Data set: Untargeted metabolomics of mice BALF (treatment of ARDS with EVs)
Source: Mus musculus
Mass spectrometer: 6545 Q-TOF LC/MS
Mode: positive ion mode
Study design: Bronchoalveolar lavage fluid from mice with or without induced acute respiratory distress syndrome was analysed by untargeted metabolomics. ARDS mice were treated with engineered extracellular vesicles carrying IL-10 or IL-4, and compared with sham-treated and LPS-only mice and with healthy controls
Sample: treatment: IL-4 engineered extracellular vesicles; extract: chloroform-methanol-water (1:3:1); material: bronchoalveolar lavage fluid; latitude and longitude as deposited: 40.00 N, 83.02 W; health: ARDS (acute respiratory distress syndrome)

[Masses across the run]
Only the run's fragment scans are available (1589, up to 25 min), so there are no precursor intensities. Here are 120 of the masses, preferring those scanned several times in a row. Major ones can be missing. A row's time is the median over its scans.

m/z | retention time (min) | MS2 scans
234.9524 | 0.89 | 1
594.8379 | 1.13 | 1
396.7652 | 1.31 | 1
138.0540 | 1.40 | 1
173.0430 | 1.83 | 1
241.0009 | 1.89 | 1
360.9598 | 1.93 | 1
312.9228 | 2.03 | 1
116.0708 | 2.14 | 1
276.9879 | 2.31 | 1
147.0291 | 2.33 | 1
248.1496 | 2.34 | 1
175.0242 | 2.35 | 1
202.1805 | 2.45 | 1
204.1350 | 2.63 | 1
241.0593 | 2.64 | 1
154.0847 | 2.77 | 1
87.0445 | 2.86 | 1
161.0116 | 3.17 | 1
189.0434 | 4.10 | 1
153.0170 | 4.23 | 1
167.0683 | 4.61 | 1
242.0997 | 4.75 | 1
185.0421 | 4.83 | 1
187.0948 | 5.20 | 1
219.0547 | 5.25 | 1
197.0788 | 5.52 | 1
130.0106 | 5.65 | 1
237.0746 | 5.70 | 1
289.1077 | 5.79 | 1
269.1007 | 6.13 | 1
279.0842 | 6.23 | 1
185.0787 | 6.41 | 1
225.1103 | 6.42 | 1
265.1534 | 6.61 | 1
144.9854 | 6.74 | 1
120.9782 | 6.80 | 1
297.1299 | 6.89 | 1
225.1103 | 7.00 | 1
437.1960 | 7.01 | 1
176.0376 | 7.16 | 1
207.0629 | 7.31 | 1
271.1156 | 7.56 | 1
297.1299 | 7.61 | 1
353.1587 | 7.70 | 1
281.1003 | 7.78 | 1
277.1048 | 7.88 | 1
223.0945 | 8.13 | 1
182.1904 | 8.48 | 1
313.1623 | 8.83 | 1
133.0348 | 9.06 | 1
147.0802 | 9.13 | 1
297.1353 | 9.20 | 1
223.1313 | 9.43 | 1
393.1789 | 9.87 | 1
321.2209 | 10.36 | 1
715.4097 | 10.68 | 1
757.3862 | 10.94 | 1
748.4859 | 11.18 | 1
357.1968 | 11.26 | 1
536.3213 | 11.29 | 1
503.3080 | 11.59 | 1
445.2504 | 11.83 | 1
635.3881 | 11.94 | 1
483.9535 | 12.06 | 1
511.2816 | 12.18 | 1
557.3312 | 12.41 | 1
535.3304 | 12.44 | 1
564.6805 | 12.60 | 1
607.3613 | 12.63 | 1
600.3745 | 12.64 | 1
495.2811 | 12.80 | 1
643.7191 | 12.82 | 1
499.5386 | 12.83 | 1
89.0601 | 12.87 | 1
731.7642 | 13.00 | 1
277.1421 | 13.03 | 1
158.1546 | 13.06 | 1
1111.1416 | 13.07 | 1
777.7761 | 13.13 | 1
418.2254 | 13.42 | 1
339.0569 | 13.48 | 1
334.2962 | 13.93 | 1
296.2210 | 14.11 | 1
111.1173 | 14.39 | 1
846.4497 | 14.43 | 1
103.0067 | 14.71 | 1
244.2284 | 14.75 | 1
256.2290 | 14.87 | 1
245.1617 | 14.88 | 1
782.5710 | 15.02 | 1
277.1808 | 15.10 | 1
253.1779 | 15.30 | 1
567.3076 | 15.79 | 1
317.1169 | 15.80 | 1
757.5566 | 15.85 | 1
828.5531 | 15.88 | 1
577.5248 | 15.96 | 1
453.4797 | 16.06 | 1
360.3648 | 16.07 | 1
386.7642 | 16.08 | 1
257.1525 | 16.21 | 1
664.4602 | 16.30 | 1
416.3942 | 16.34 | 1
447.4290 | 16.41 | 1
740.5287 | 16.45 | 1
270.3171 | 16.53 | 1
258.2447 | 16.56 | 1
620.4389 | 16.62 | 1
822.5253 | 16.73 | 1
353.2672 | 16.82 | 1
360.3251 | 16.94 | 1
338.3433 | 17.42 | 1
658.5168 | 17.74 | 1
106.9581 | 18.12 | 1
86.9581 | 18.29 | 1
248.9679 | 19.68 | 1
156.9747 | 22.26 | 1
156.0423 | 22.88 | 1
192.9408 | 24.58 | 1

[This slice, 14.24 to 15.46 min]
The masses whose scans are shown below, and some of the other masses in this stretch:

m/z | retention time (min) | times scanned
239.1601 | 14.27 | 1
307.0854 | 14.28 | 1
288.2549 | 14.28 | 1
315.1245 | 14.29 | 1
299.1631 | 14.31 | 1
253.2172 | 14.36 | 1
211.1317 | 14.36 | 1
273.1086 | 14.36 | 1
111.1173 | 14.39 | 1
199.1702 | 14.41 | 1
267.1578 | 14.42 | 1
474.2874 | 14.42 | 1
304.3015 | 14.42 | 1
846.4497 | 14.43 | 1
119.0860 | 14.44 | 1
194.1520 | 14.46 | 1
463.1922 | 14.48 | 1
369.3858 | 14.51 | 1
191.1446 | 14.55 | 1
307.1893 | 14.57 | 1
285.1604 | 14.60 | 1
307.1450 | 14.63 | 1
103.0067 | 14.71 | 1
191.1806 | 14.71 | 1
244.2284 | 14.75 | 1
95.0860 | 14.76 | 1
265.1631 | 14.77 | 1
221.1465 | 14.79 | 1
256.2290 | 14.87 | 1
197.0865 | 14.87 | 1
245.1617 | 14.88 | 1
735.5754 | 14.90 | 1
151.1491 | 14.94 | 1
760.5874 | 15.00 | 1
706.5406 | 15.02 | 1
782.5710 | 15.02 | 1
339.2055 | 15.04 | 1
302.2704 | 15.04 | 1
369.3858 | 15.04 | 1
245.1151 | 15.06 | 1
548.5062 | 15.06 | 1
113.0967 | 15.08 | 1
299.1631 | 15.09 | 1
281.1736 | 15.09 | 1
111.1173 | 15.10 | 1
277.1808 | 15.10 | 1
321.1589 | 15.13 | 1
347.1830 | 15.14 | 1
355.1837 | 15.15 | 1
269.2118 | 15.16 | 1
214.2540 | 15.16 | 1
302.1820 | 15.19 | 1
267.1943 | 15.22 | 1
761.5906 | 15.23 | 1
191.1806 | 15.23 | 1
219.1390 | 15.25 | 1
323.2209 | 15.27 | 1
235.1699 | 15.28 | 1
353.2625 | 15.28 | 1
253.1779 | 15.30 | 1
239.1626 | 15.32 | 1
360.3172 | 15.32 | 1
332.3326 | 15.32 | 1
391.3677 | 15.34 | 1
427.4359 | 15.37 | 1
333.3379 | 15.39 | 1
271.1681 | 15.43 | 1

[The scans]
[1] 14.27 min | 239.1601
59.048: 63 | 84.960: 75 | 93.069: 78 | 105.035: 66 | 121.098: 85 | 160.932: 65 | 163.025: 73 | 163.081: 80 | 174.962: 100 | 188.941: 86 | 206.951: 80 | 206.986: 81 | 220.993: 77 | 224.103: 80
Not annotated.

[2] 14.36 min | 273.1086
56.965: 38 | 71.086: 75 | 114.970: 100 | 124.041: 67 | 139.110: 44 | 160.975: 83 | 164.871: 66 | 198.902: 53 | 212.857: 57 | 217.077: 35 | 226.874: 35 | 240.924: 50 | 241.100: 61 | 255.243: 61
Not annotated.

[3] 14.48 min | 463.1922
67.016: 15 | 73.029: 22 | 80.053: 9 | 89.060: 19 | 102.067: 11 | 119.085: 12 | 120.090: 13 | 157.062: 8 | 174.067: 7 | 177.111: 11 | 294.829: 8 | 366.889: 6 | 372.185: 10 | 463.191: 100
Unknown.

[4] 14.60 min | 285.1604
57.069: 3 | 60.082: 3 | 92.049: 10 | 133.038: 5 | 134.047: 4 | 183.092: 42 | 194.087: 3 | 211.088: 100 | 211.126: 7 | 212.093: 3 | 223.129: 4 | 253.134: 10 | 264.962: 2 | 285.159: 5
Ion C17H21N2O2+, likely [M+H]+ of C17H20N2O2; structure open. Estimated probability 0.94.
Assigned peaks:
  92.049 = C6H6N+ loss of C11H15NO2
  183.092 = C12H11N2+ loss of C5H10O2
  211.088 = C13H11N2O+ loss of C4H10O
  253.134 = C16H17N2O+ loss of CH4O
  285.159 = C17H21N2O2+ (precursor)

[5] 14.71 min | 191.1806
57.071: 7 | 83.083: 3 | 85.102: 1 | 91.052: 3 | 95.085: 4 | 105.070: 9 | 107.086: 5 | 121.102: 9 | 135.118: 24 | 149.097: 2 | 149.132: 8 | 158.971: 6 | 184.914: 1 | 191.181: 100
Composition C14H23+; not identified further. Estimated probability 1.00.
Assigned peaks:
  57.071 = C4H9+ loss of C10H14
  85.102 = C6H13+ loss of C8H10
  95.085 = C7H11+ loss of C7H12
  105.070 = C8H9+ loss of C6H14
  107.086 = C8H11+ loss of C6H12
  121.102 = C9H13+ loss of C5H10
  135.118 = C10H15+ loss of C4H8
  149.132 = C11H17+ loss of C3H6
  191.181 = C14H23+ (precursor)

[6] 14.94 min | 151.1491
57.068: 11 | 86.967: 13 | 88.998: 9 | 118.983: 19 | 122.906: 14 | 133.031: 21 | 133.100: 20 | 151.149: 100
Ion formula probably C11H19+. This scan alone may not settle the call.

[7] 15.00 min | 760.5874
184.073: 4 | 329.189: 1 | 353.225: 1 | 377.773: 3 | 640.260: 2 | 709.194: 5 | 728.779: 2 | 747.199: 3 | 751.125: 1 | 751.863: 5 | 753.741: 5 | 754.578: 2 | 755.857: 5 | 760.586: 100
PC 34:1, C42H82NO8P, [M+H]+; phosphatidylcholine by its class-specific fragments.
Assigned peaks:
  184.073 = C5H15NO4P+
  353.225 = C20H34O3P+
  760.586 = C42H83NO8P+ (precursor)

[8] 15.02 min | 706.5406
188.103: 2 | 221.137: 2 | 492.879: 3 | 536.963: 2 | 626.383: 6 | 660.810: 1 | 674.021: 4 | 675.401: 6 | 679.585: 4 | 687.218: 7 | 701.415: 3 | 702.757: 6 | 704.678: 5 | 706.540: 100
Ion formula probably C38H77NO8P+.

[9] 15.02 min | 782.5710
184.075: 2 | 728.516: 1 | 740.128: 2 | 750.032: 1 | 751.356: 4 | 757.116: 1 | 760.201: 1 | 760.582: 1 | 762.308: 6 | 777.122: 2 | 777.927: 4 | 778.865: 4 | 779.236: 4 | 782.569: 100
Comes out with scan 7, and the two masses fit one molecule, C42H82NO8P, as [M+H]+ there and [M+Na]+ here. So this ion is probably C42H82NNaO8P+.

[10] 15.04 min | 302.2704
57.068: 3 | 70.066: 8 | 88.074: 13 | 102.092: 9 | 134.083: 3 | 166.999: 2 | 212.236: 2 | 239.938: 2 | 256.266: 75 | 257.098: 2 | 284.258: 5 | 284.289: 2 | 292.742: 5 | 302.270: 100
Ion C17H36NO3+, likely [M+H]+ of C17H35NO3; structure open. Estimated probability 0.97. Likely class: Carboxylic acids and derivatives.
Assigned peaks:
  70.066 = C4H8N+
  102.092 = C5H12NO+
  256.266 = C16H34NO+ loss of CH2O2
  284.258 = C17H34NO2+ loss of H2O
  302.270 = C17H36NO3+ (precursor)

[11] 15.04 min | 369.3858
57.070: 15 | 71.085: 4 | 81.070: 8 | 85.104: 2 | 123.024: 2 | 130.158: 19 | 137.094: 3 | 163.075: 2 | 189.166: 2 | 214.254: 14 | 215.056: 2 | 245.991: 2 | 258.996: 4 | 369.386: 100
Ion formula probably C23H49N2O+. This scan alone may not settle the call. Estimated probability 0.86.
Assigned peaks:
  57.070 = C4H9+
  71.085 = C5H11+
  81.070 = C6H9+
  189.166 = C14H21+
  214.254 = C14H32N+ loss of C9H17NO
  369.386 = C23H49N2O+ (precursor)

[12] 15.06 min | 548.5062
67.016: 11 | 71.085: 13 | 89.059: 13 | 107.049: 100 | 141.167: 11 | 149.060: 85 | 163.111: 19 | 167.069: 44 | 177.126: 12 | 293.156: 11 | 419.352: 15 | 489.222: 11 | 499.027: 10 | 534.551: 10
Ion formula probably C35H66NO3+. Estimated probability 0.59.
Chance of each structure for C35H62O3 [M+NH4]+:
  0.33 Irganox 1076, CCCCCCCCCCCCCCCCCCOC(=O)CCc1cc(C(C)(C)C)c(O)c(C(C)(C)C)c1
  0.08 hexacosyl 3-(4-hydroxyphenyl)propanoate, CCCCCCCCCCCCCCCCCCCCCCCCCCOC(=O)CCc1ccc(O)cc1
  0.04 3-(4-hydroxyphenyl)propyl hexacosanoate, CCCCCCCCCCCCCCCCCCCCCCCCCC(=O)OCCCc1ccc(O)cc1
  0.55 other
Assigned peaks:
  71.085 = C5H11+
  107.049 = C7H7O+
  149.060 = C9H9O2+
  163.111 = C11H15O+
  419.352 = C27H47O3+ loss of C8H19N

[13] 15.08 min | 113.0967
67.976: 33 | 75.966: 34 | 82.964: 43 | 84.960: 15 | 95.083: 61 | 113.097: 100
Ion C7H13O+, likely [M+H]+ of C7H12O; structure open.

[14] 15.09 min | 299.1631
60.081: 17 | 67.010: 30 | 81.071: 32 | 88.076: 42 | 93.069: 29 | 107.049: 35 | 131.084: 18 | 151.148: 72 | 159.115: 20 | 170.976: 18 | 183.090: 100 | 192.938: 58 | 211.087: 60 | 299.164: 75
Composition C17H24NaO3+; not identified further. Another ion of the same compound would help confirm this.

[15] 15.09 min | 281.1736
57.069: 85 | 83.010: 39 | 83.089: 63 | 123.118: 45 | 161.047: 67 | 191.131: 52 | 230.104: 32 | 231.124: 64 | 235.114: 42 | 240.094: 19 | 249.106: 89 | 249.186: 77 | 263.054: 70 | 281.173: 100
Unassigned.

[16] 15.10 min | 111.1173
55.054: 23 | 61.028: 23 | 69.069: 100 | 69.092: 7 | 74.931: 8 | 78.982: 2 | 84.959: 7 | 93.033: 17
Losses from the precursor: C3H6 to 69.069, C4H8 to 55.054. Tentative formulas, best first: C8H15+, score 0.66. Assuming C8H15+: peaks explained: 69.069 C5H9+, 55.054 C4H7+.

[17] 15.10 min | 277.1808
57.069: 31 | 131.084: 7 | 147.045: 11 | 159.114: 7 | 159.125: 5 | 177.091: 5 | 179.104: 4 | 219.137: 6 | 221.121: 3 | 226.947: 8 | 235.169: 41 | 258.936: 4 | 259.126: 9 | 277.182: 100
Ion C17H25O3+, likely [M+H]+ of C17H24O3; structure open. Estimated probability 0.74.
Assigned peaks:
  57.069 = C4H9+
  147.045 = C9H7O2+ loss of C8H18O
  177.091 = C11H13O2+ loss of C6H12O
  235.169 = C15H23O2+ loss of C2H2O
  277.182 = C17H25O3+ (precursor)

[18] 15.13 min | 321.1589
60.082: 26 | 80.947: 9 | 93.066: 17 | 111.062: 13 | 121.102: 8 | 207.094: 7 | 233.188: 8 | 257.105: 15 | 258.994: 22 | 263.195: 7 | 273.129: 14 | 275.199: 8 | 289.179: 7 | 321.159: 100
Unassigned.

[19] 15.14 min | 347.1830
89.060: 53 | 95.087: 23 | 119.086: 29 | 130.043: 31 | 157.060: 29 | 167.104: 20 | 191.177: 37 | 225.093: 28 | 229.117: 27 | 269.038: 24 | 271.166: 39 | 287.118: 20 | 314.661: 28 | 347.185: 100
No annotation.

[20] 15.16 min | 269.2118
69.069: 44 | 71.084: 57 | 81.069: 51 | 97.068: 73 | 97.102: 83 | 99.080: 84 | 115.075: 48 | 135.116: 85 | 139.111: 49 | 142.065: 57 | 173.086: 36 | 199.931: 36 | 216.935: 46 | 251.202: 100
Composition C16H29O3+; not identified further.

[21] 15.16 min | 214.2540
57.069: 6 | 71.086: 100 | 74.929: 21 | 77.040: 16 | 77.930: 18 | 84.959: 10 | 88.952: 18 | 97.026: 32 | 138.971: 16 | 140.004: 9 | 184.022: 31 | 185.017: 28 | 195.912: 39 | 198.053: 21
Composition C14H32N+; not identified further. Some main peaks are unassigned, so the spectrum may be mixed.

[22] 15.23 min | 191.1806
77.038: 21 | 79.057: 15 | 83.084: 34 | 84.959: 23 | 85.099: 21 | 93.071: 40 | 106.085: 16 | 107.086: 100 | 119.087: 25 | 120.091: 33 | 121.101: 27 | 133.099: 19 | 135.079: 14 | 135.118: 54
Composition C14H23+; not identified further. This scan alone may not settle the call. Estimated probability 0.98.
Assigned peaks:
  77.038 = C6H5+ loss of C8H18
  93.071 = C7H9+ loss of C7H14
  107.086 = C8H11+ loss of C6H12
  119.087 = C9H11+ loss of C5H12
  121.101 = C9H13+ loss of C5H10
  135.118 = C10H15+ loss of C4H8

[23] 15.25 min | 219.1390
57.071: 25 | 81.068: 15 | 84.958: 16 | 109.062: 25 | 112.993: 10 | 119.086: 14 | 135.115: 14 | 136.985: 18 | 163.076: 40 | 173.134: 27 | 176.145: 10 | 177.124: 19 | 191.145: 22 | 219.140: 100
Composition C14H19O2+; not identified further. Estimated probability 0.98.
Assigned peaks:
  57.071 = C4H9+ loss of C10H10O2
  119.086 = C9H11+ loss of C5H8O2
  163.076 = C10H11O2+ loss of C4H8
  173.134 = C13H17+ loss of CH2O2
  191.145 = C13H19O+ loss of CO
  219.140 = C14H19O2+ (precursor)

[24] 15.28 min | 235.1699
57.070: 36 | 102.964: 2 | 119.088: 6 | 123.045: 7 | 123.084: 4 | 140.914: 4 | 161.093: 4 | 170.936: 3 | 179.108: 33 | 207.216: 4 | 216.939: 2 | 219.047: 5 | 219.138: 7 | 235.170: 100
[M+H]+ of C15H22O2; a weak lead is 3,5-Ditert-butyl-4-hydroxybenzaldehyde, CC(C)(C)c1cc(C=O)cc(C(C)(C)C)c1O or something close to it. This scan alone may not settle the call. Estimated probability 0.51.
Chance of each structure for C15H22O2 [M+H]+:
  0.30 3,5-Ditert-butyl-4-hydroxybenzaldehyde, CC(C)(C)c1cc(C=O)cc(C(C)(C)C)c1O
  0.11 3,5-Di-tert-butylsalicylaldehyde, CC(C)(C)c1cc(C=O)c(O)c(C(C)(C)C)c1
  0.03 methyl 2-(4-tert-butylphenyl)butanoate, CCC(C(=O)OC)c1ccc(C(C)(C)C)cc1
  0.56 other
Assigned peaks:
  57.070 = C4H9+ loss of C11H14O2
  123.045 = C7H7O2+ loss of C8H16
  179.108 = C11H15O2+ loss of C4H8
  219.138 = C14H19O2+ loss of CH4
  235.170 = C15H23O2+ (precursor)

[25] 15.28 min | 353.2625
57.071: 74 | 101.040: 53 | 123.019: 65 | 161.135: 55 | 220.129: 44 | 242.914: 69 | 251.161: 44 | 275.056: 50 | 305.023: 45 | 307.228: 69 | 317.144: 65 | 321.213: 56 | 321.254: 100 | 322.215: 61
Unassigned.

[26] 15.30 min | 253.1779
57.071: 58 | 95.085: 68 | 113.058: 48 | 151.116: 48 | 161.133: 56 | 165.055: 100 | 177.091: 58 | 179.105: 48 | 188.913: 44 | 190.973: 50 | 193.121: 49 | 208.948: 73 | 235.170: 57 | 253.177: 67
Not annotated.

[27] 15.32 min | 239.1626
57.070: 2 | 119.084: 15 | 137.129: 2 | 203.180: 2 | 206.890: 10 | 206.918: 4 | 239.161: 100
Ion formula probably C12H24NaO3+. Estimated probability 0.51.
Chance of each structure for C12H24O3 [M+Na]+:
  0.14 ethyl 5-hydroxydecanoate, CCCCCC(O)CCCC(=O)OCC
  0.86 other
Assigned peaks:
  57.070 = C4H9+ loss of C8H15NaO3
  239.161 = C12H24NaO3+ (precursor)

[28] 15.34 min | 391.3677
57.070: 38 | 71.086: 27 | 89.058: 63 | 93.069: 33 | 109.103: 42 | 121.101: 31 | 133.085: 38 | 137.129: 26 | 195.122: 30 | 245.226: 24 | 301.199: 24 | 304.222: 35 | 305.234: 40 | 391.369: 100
Unassigned.

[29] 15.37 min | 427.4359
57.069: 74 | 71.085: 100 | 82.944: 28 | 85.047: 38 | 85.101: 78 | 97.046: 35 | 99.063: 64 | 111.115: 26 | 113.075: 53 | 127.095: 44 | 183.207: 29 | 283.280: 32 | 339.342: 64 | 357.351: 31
Unknown.

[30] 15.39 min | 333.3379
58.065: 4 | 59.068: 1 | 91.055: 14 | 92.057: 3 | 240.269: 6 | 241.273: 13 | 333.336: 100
Unknown.

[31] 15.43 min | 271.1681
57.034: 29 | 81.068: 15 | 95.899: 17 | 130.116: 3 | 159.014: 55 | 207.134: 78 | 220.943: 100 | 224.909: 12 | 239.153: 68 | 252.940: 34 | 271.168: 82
Composition C16H24NaO2+; not identified further. Another ion of the same compound would help confirm this. Some main peaks are unassigned, so the spectrum may be mixed.

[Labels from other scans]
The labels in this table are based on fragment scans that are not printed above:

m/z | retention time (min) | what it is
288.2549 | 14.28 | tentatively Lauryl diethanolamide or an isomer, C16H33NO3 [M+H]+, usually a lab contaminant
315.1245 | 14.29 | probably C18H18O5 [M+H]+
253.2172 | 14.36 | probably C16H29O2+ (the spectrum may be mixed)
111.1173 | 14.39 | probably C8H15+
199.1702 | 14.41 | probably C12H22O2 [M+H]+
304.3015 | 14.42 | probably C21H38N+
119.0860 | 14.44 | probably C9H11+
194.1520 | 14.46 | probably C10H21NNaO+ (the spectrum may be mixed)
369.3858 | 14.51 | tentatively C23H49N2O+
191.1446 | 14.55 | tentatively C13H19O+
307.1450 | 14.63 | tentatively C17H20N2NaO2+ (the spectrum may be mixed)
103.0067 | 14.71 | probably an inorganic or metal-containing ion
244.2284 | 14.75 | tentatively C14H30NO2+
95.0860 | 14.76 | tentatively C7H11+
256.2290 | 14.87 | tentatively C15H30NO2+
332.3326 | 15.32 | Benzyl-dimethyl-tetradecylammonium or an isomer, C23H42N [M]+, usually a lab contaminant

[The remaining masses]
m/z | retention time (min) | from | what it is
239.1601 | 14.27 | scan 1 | not assigned
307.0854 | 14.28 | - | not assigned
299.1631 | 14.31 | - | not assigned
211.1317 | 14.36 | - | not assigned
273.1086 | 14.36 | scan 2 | not assigned
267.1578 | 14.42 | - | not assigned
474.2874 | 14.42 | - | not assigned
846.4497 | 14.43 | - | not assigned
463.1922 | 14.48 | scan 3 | not assigned
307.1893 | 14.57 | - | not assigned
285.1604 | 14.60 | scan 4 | probably C17H20N2O2 [M+H]+
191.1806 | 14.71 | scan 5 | C14H23+
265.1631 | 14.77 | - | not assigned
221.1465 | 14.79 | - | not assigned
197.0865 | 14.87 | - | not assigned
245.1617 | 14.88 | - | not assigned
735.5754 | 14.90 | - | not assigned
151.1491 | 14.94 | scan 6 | tentatively C11H19+
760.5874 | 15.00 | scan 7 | PC 34:1, C42H82NO8P [M+H]+
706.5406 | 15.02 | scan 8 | tentatively C38H77NO8P+
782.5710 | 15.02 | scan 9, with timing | probably [M+Na]+ of the molecule that gives 760.5874 (PC 34:1)
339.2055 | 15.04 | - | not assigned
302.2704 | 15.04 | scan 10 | probably C17H35NO3 [M+H]+
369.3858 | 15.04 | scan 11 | tentatively C23H49N2O+
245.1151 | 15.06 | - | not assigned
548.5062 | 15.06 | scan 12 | tentatively C35H66NO3+
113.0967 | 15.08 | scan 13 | probably C7H12O [M+H]+
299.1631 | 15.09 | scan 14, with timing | probably [M+Na]+ of the molecule that gives 277.1808 (C17H24O3)
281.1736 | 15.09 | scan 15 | not assigned
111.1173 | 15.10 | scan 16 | not assigned
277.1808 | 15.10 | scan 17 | probably C17H24O3 [M+H]+
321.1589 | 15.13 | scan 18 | not assigned
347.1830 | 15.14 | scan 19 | not assigned
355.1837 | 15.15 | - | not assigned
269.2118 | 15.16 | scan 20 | probably C16H29O3+
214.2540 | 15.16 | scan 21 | probably C14H32N+ (the spectrum may be mixed)
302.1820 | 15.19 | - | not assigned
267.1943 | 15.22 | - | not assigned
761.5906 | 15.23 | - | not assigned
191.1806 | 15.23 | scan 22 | probably C14H23+
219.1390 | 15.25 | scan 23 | C14H19O2+
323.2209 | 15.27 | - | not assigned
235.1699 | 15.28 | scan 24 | tentatively 3,5-Ditert-butyl-4-hydroxybenzaldehyde or an isomer, C15H22O2 [M+H]+, usually a lab contaminant
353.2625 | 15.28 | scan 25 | not assigned
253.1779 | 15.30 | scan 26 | not assigned
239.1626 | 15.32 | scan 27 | tentatively C12H24NaO3+
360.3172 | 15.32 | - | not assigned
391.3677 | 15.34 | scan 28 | not assigned
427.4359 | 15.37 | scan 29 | not assigned
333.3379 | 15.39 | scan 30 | not assigned
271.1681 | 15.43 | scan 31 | probably C16H24NaO2+ (the spectrum may be mixed)

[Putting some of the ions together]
- At 15.00 min, 2 masses probably come from one molecule, PC 34:1 (C42H82NO8P): 760.5874 [M+H]+ and 782.5710 [M+Na]+.
- At 15.10 min, 2 masses probably come from one molecule, C17H24O3: 277.1808 [M+H]+ and 299.1631 [M+Na]+.